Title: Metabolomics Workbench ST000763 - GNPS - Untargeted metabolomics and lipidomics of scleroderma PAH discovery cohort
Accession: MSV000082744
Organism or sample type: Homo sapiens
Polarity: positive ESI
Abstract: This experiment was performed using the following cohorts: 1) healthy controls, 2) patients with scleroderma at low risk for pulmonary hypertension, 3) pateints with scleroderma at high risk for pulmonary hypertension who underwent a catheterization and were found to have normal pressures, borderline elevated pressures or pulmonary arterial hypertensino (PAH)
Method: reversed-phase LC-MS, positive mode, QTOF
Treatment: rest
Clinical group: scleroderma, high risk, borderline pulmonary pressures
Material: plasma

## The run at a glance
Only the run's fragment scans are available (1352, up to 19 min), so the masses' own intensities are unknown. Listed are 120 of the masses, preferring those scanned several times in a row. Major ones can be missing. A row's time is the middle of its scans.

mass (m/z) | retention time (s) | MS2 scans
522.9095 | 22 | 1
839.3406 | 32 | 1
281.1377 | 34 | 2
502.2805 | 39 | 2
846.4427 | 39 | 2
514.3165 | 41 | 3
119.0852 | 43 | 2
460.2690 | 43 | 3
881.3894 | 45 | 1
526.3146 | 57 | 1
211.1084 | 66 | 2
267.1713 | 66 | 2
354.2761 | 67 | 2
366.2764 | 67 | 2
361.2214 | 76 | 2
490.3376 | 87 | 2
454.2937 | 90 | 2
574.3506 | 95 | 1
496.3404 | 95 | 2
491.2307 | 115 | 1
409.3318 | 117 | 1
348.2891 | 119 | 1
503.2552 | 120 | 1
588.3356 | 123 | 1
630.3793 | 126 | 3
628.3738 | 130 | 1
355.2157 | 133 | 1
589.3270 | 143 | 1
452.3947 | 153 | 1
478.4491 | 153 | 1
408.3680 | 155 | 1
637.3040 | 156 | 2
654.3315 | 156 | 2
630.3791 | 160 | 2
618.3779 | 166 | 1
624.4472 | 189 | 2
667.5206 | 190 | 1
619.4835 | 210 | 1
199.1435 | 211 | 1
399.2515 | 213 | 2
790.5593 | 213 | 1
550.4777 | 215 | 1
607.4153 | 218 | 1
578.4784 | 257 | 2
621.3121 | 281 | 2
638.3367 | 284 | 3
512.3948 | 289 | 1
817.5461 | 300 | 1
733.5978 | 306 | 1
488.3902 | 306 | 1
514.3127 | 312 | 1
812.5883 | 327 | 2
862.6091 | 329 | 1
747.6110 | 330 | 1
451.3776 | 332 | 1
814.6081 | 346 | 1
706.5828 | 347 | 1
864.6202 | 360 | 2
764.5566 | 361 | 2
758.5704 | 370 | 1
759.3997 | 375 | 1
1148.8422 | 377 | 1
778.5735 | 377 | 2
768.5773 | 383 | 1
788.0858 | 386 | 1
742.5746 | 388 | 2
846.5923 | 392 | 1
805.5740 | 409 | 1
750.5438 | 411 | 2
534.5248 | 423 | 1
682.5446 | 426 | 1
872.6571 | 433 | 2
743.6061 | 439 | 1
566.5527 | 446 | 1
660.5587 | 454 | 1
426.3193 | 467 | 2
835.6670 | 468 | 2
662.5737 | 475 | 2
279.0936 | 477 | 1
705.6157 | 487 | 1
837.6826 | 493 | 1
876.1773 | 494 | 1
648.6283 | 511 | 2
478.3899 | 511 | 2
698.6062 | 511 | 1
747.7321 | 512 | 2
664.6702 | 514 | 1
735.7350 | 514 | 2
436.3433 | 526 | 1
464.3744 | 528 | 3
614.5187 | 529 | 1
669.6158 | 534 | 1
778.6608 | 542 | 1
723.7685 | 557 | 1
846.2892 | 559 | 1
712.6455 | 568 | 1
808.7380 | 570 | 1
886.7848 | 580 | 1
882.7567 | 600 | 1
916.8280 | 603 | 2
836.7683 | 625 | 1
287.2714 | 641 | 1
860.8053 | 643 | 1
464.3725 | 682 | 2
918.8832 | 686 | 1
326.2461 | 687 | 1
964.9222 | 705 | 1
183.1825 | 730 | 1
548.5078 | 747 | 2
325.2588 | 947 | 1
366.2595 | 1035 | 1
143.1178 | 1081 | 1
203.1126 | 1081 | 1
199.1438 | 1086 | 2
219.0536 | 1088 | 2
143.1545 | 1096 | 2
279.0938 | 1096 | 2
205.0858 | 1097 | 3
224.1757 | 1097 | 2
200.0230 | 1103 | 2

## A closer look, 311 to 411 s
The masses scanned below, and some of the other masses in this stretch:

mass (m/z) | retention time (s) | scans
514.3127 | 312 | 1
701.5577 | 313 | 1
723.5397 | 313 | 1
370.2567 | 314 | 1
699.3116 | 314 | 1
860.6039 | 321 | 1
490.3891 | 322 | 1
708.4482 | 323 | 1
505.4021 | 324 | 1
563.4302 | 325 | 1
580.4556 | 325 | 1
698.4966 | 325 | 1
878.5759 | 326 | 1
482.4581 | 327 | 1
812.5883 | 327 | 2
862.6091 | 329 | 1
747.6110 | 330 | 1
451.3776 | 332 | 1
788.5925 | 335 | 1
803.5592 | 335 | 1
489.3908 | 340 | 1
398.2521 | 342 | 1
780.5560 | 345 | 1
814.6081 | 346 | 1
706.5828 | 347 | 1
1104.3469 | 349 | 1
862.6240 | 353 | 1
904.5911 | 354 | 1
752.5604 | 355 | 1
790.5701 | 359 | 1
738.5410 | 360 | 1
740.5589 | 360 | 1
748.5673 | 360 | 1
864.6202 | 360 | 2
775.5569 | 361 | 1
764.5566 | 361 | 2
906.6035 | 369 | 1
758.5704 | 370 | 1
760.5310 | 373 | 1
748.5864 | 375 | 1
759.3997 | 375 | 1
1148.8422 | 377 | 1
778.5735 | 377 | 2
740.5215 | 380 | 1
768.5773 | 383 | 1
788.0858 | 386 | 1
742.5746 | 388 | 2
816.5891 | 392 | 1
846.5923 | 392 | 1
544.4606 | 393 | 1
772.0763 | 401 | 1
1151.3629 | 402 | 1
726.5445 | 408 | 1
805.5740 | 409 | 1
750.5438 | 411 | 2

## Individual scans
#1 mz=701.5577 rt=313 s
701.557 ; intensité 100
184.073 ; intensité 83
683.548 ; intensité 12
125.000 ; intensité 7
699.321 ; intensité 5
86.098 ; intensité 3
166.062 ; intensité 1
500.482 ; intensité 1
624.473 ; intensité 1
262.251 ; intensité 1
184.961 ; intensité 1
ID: Lipid: SM 34:2;O2 (C39H77N2O6P, [M+H]+).
Annotated peaks: 701.557: C39H78N2O6P+ (precursor) | 683.548: C39H76N2O5P+ (H2O lost) | 184.073: C5H15NO4P+ | 125.000: C2H6O4P+

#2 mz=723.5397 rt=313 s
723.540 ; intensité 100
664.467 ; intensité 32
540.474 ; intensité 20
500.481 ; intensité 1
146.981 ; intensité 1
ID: Elutes with scan 1, and the two masses fit one molecule, C39H77N2O6P, as [M+H]+ there and [M+Na]+ here. A weak lead: SM 34:2;O2, C39H77N2O6P, [M+Na]+. (p = 0.55).
Annotated peaks: 723.540: C39H77N2NaO6P+ (precursor) | 664.467: C36H68NNaO6P+ (C3H9N lost)

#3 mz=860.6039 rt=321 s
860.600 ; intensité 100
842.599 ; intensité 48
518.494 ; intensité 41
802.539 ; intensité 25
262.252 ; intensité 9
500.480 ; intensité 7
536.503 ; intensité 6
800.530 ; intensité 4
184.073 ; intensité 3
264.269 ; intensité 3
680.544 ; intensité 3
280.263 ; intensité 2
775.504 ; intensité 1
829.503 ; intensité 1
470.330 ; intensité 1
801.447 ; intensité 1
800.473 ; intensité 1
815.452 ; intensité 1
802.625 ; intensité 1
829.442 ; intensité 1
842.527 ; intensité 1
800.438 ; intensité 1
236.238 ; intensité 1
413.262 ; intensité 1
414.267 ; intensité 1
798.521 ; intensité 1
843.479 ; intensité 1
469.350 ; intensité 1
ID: Level 3: C46H85NO13 | [M+H]+ | Hex2Cer 34:2;O2 or isomer. Only the total of carbons and double bonds is known.
Annotated peaks: 842.599: C46H84NO12+ (H2O lost) | 536.503: C34H66NO3+ | 518.494: C34H64NO2+ | 280.263: C18H34NO+ | 264.269: C18H34N+ | 262.252: C18H32N+

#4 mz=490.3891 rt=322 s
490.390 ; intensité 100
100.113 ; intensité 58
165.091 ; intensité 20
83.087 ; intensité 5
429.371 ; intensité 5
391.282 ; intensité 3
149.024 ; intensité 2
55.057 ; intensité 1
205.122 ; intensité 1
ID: Ion formula C30H52NO4+; adduct and structure open. A better scan would help confirm this.

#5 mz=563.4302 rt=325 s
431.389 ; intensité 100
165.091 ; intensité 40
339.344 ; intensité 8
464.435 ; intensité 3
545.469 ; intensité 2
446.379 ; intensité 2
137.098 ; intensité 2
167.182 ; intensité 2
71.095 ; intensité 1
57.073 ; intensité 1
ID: Likely formula C34H58O6 ([M+H]+, ion C34H59O6+). (p = 0.91). Likely class: Prenol lipids.
Annotated peaks: 431.389: C29H51O2+ (C5H8O4 lost) | 165.091: C10H13O2+
Structure candidates for C34H58O6 [M+H]+, most likely first: Cc1c(C)c2c(c(C)c1OC1OCC(O)C(O)C1O)CCC(C)(CCCC(C)CCCC(C)CCCC(C)C)O2 0.36 | Cc1c(C)c2c(c(C)c1OC1OC(CO)C(O)C1O)CCC(C)(CCCC(C)CCCC(C)CCCC(C)C)O2 0.07 | Cc1c(C)c2c(c(C)c1OC(=O)OCC(C)(O)CO)CCC(C)(CCCC(C)CCCC(C)CCCC(C)C)O2 0.07 | Cc1c(C)c2c(c(C)c1OC(=O)OCC(O)C(C)O)CCC(C)(CCCC(C)CCCC(C)CCCC(C)C)O2 0.06 | Cc1c(C)c2c(c(C)c1OC(=O)OCCC(O)CO)CCC(C)(CCCC(C)CCCC(C)CCCC(C)C)O2 0.03 | other 0.41

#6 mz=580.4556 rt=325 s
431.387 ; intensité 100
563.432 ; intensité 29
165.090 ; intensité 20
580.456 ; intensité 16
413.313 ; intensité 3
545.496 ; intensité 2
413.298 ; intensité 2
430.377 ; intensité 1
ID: Comes out with scan 5, and together they fit one molecule, C34H58O6, as [M+H]+ there and [M+NH4]+ here. So this ion is probably C34H62NO6+.
Annotated peaks: 580.456: C34H62NO6+ (precursor) | 563.432: C34H59O6+ (NH3 lost) | 431.387: C29H51O2+ (C5H11NO4 lost) | 165.090: C10H13O2+
Structure candidates for C34H58O6 [M+NH4]+, most likely first: Cc1c(C)c2c(c(C)c1OC1OCC(O)C(O)C1O)CCC(C)(CCCC(C)CCCC(C)CCCC(C)C)O2 0.46 | Cc1c(C)c2c(c(C)c1OC1OC(CO)C(O)C1O)CCC(C)(CCCC(C)CCCC(C)CCCC(C)C)O2 0.08 | Cc1c(C)c2c(c(C)c1OC(=O)OCCC(O)CO)CCC(C)(CCCC(C)CCCC(C)CCCC(C)C)O2 0.03 | other 0.43

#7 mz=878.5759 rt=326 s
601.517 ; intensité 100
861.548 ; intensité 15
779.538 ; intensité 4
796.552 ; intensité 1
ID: Likely formula C45H81O13P ([M+NH4]+, ion C45H85NO13P+). (p = 0.95). Likely class: Glycerophospholipids.
Annotated peaks: 861.548: C45H82O13P+ (NH3 lost) | 601.517: C39H69O4+

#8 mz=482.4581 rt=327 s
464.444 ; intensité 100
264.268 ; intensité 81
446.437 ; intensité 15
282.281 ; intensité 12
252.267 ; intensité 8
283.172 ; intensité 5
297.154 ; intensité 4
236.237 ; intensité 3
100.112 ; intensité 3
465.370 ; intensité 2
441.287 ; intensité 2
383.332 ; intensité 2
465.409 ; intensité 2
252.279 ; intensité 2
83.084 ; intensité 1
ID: Level 3: Cer 18:1;O2/12:0 | C30H59NO3 | [M+H]+. Double-bond positions are not determined.
Annotated peaks: 464.444: C30H58NO2+ (H2O lost) | 446.437: C30H56NO+ (2 H2O lost) | 282.281: C18H36NO+ | 264.268: C18H34N+ | 252.267: C17H34N+

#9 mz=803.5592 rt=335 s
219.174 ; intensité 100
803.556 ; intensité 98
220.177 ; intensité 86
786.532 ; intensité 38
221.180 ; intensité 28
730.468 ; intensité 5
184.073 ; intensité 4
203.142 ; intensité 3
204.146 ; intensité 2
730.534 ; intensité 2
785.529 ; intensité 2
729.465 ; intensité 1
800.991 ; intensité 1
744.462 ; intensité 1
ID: Tentatively Irganox 3114, CC(C)(C)c1cc(Cn2c(=O)n(Cc3cc(C(C)(C)C)c(O)c(C(C)(C)C)c3)c(=O)n(Cc3cc(C(C)(C)C)c(O)c(C(C)(C)C)c3)c2=O)cc(C(C)(C)C)c1O (C48H69N3O6, [M+NH4]+). The selected precursor is its M+2 isotope peak. (p = 0.52)

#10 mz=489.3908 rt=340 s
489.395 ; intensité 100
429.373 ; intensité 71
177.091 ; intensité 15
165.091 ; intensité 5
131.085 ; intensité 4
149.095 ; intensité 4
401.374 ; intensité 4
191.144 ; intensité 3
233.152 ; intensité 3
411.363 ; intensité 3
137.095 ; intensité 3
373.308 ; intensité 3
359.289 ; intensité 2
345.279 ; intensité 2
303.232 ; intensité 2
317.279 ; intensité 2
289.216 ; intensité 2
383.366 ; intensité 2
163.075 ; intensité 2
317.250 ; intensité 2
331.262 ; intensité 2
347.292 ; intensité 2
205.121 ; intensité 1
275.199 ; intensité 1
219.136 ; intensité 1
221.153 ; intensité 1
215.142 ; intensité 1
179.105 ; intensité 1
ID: Ion formula C31H53O4+; adduct and structure open. (p = 0.98).
Annotated peaks: 489.395: C31H53O4+ (precursor) | 429.373: C29H49O2+ (C2H4O2 lost) | 411.363: C29H47O+ (C2H6O3 lost) | 233.152: C15H21O2+ | 191.144: C13H19O+ | 177.091: C11H13O2+ | 165.091: C10H13O2+ | 149.095: C10H13O+ | 131.085: C10H11+

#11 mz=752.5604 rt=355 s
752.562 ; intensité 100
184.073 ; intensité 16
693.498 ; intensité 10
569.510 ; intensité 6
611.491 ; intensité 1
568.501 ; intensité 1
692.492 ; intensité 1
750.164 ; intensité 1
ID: Best ion formula, uncertain: C43H79NO7P+. (p = 0.85).
Annotated peaks: 752.562: C43H79NO7P+ (precursor) | 184.073: C5H15NO4P+

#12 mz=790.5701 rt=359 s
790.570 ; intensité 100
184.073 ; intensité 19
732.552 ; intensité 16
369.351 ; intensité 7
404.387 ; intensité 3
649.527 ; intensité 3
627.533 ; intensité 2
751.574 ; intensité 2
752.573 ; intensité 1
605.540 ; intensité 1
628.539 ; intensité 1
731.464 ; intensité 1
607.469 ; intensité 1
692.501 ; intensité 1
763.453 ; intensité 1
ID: Lipid: PC O-38:7 (C46H80NO7P, [M+H]+). Sum composition; the individual chains are not resolved.
Annotated peaks: 790.570: C46H81NO7P+ (precursor) | 627.533: C41H71O4+ (C5H10NO3P lost) | 404.387: C27H50NO+ | 369.351: C27H45+ | 184.073: C5H15NO4P+

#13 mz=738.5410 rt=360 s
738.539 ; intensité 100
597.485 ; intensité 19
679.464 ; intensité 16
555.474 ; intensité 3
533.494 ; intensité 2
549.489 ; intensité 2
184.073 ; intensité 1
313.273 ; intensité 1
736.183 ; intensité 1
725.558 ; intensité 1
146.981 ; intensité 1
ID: Likely formula C40H78NO7P ([M+Na]+, ion C40H78NNaO7P+). (p = 0.81). Likely class: Glycerophospholipids.
Annotated peaks: 738.539: C40H78NNaO7P+ (precursor) | 679.464: C37H69NaO7P+ (C3H9N lost) | 313.273: C19H37O3+

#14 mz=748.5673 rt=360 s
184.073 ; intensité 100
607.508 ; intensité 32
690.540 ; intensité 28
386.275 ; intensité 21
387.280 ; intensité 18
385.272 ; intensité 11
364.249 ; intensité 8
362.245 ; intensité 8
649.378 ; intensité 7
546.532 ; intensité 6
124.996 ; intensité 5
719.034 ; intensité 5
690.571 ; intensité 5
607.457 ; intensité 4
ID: A weak lead: PC O-36:5, C44H80NO7P, [M+H-H2O]+. A better scan would help confirm this. (p = 0.67).
Annotated peaks: 690.540: C42H75O5P+• | 362.245: C18H37NO4P+ | 184.073: C5H15NO4P+

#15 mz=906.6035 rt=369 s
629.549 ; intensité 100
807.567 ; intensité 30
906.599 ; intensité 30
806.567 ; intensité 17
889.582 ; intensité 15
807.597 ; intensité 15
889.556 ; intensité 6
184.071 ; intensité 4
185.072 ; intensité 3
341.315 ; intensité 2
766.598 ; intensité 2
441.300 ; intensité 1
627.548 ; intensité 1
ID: [M+NH4]+ of PI 38:3, C47H85O13P (rule-based lipid annotation). Sum composition; the individual chains are not resolved.
Annotated peaks: 906.599: C47H89NO13P+ (precursor) | 889.582: C47H86O13P+ (NH3 lost) | 807.597: C47H83O10+ | 629.549: C41H73O4+

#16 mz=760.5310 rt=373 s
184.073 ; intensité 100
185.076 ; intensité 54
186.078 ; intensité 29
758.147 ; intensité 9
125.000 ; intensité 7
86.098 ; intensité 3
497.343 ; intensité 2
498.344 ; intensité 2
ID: ether phosphatidylcholine; PC O-36:8; C44H74NO7P; [M+H]+.
Annotated peaks: 184.073: C5H15NO4P+ | 125.000: C2H6O4P+

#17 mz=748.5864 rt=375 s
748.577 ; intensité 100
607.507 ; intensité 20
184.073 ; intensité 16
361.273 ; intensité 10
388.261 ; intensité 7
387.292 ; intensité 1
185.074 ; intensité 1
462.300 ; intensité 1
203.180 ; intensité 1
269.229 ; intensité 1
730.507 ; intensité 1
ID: phosphatidylcholine; PC 33:0; C41H82NO8P; [M+H]+.
Annotated peaks: 607.507: C34H72O6P+ (C7H11NO2 lost) | 388.261: C20H39NO4P+ | 361.273: C23H37O3+ | 184.073: C5H15NO4P+

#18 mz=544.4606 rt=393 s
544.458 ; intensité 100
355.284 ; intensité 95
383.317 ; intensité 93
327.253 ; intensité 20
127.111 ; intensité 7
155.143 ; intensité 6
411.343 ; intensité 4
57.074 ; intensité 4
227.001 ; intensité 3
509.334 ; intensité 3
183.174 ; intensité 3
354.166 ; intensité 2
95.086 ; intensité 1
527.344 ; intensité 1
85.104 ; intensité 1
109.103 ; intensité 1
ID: Likely formula C31H58O6 ([M+NH4]+, ion C31H62NO6+). (p = 0.99). Likely class: Glycerolipids.
Annotated peaks: 544.458: C31H62NO6+ (precursor) | 383.317: C23H43O4+ (C8H19NO2 lost) | 355.284: C21H39O4+ (C10H23NO2 lost) | 327.253: C19H35O4+ | 155.143: C10H19O+ | 127.111: C8H15O+

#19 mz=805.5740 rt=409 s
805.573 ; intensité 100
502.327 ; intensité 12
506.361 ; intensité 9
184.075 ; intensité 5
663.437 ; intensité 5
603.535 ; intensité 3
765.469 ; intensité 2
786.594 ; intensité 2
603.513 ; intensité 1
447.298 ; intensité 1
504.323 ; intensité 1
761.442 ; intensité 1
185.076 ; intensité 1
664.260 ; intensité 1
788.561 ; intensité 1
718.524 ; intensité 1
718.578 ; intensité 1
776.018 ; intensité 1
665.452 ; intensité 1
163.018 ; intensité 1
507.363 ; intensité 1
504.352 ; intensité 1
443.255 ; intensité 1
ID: Best ion formula, uncertain: C42H82N2O10P+. This ion alone may not settle the call. (p = 0.53).
Annotated peaks: 805.573: C42H82N2O10P+ (precursor) | 718.578: C40H81NO7P+ (C2HNO3 lost) | 665.452: C33H66N2O9P+ (C9H16O lost) | 663.437: C33H64N2O9P+ (C9H18O lost) | 506.361: C26H53NO6P+

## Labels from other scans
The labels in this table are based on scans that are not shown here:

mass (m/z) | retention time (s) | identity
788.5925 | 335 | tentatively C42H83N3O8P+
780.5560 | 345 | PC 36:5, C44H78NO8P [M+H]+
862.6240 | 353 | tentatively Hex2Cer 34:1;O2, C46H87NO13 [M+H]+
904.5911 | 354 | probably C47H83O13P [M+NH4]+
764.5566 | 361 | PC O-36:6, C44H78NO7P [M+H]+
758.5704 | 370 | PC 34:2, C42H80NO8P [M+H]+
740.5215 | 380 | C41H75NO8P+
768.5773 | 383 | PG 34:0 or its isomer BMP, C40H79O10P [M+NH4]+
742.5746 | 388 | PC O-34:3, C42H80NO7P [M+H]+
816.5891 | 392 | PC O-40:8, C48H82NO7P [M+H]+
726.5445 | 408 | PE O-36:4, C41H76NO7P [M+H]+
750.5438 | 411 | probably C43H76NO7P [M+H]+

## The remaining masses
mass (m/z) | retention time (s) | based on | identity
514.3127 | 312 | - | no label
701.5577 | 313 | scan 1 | SM 34:2;O2, C39H77N2O6P [M+H]+
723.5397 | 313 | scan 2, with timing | probably [M+Na]+ of the molecule that gives 701.5577 (SM 34:2;O2)
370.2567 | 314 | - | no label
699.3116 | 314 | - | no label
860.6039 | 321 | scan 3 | tentatively Hex2Cer 34:2;O2 or an isomer, C46H85NO13 [M+H]+
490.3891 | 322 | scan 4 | probably C30H52NO4+
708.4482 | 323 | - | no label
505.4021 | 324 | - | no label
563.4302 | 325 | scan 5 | probably C34H58O6 [M+H]+
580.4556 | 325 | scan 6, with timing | probably [M+NH4]+ of the molecule that gives 563.4302 (C34H58O6)
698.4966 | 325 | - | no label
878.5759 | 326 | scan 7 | probably C45H81O13P [M+NH4]+
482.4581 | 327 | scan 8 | Cer 18:1;O2/12:0, C30H59NO3 [M+H]+
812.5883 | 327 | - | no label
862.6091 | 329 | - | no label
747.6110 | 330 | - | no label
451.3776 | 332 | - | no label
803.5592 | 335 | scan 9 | perhaps an isotope peak of C48H73N4O6+
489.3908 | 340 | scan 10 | C31H53O4+
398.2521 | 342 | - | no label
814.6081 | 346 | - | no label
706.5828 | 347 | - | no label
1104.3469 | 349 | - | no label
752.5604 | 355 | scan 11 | tentatively C43H79NO7P+
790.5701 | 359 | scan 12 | PC O-38:7, C46H80NO7P [M+H]+
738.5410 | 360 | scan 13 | probably C40H78NO7P [M+Na]+
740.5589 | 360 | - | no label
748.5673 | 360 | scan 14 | tentatively PC O-36:5, C44H80NO7P [M+H-H2O]+
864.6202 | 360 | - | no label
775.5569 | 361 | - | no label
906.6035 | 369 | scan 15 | PI 38:3, C47H85O13P [M+NH4]+
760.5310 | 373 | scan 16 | PC O-36:8, C44H74NO7P [M+H]+
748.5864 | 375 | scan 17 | PC 33:0, C41H82NO8P [M+H]+
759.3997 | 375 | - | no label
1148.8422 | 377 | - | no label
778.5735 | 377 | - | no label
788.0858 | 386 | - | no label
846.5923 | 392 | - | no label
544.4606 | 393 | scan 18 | probably C31H58O6 [M+NH4]+
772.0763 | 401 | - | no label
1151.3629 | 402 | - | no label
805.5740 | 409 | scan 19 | tentatively C42H82N2O10P+

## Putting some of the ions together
- At 313 s, 2 masses probably come from one molecule, SM 34:2;O2 (C39H77N2O6P): 701.5577 [M+H]+ and 723.5397 [M+Na]+.
- At 325 s, 2 masses probably come from one molecule, C34H58O6: 563.4302 [M+H]+ and 580.4556 [M+NH4]+.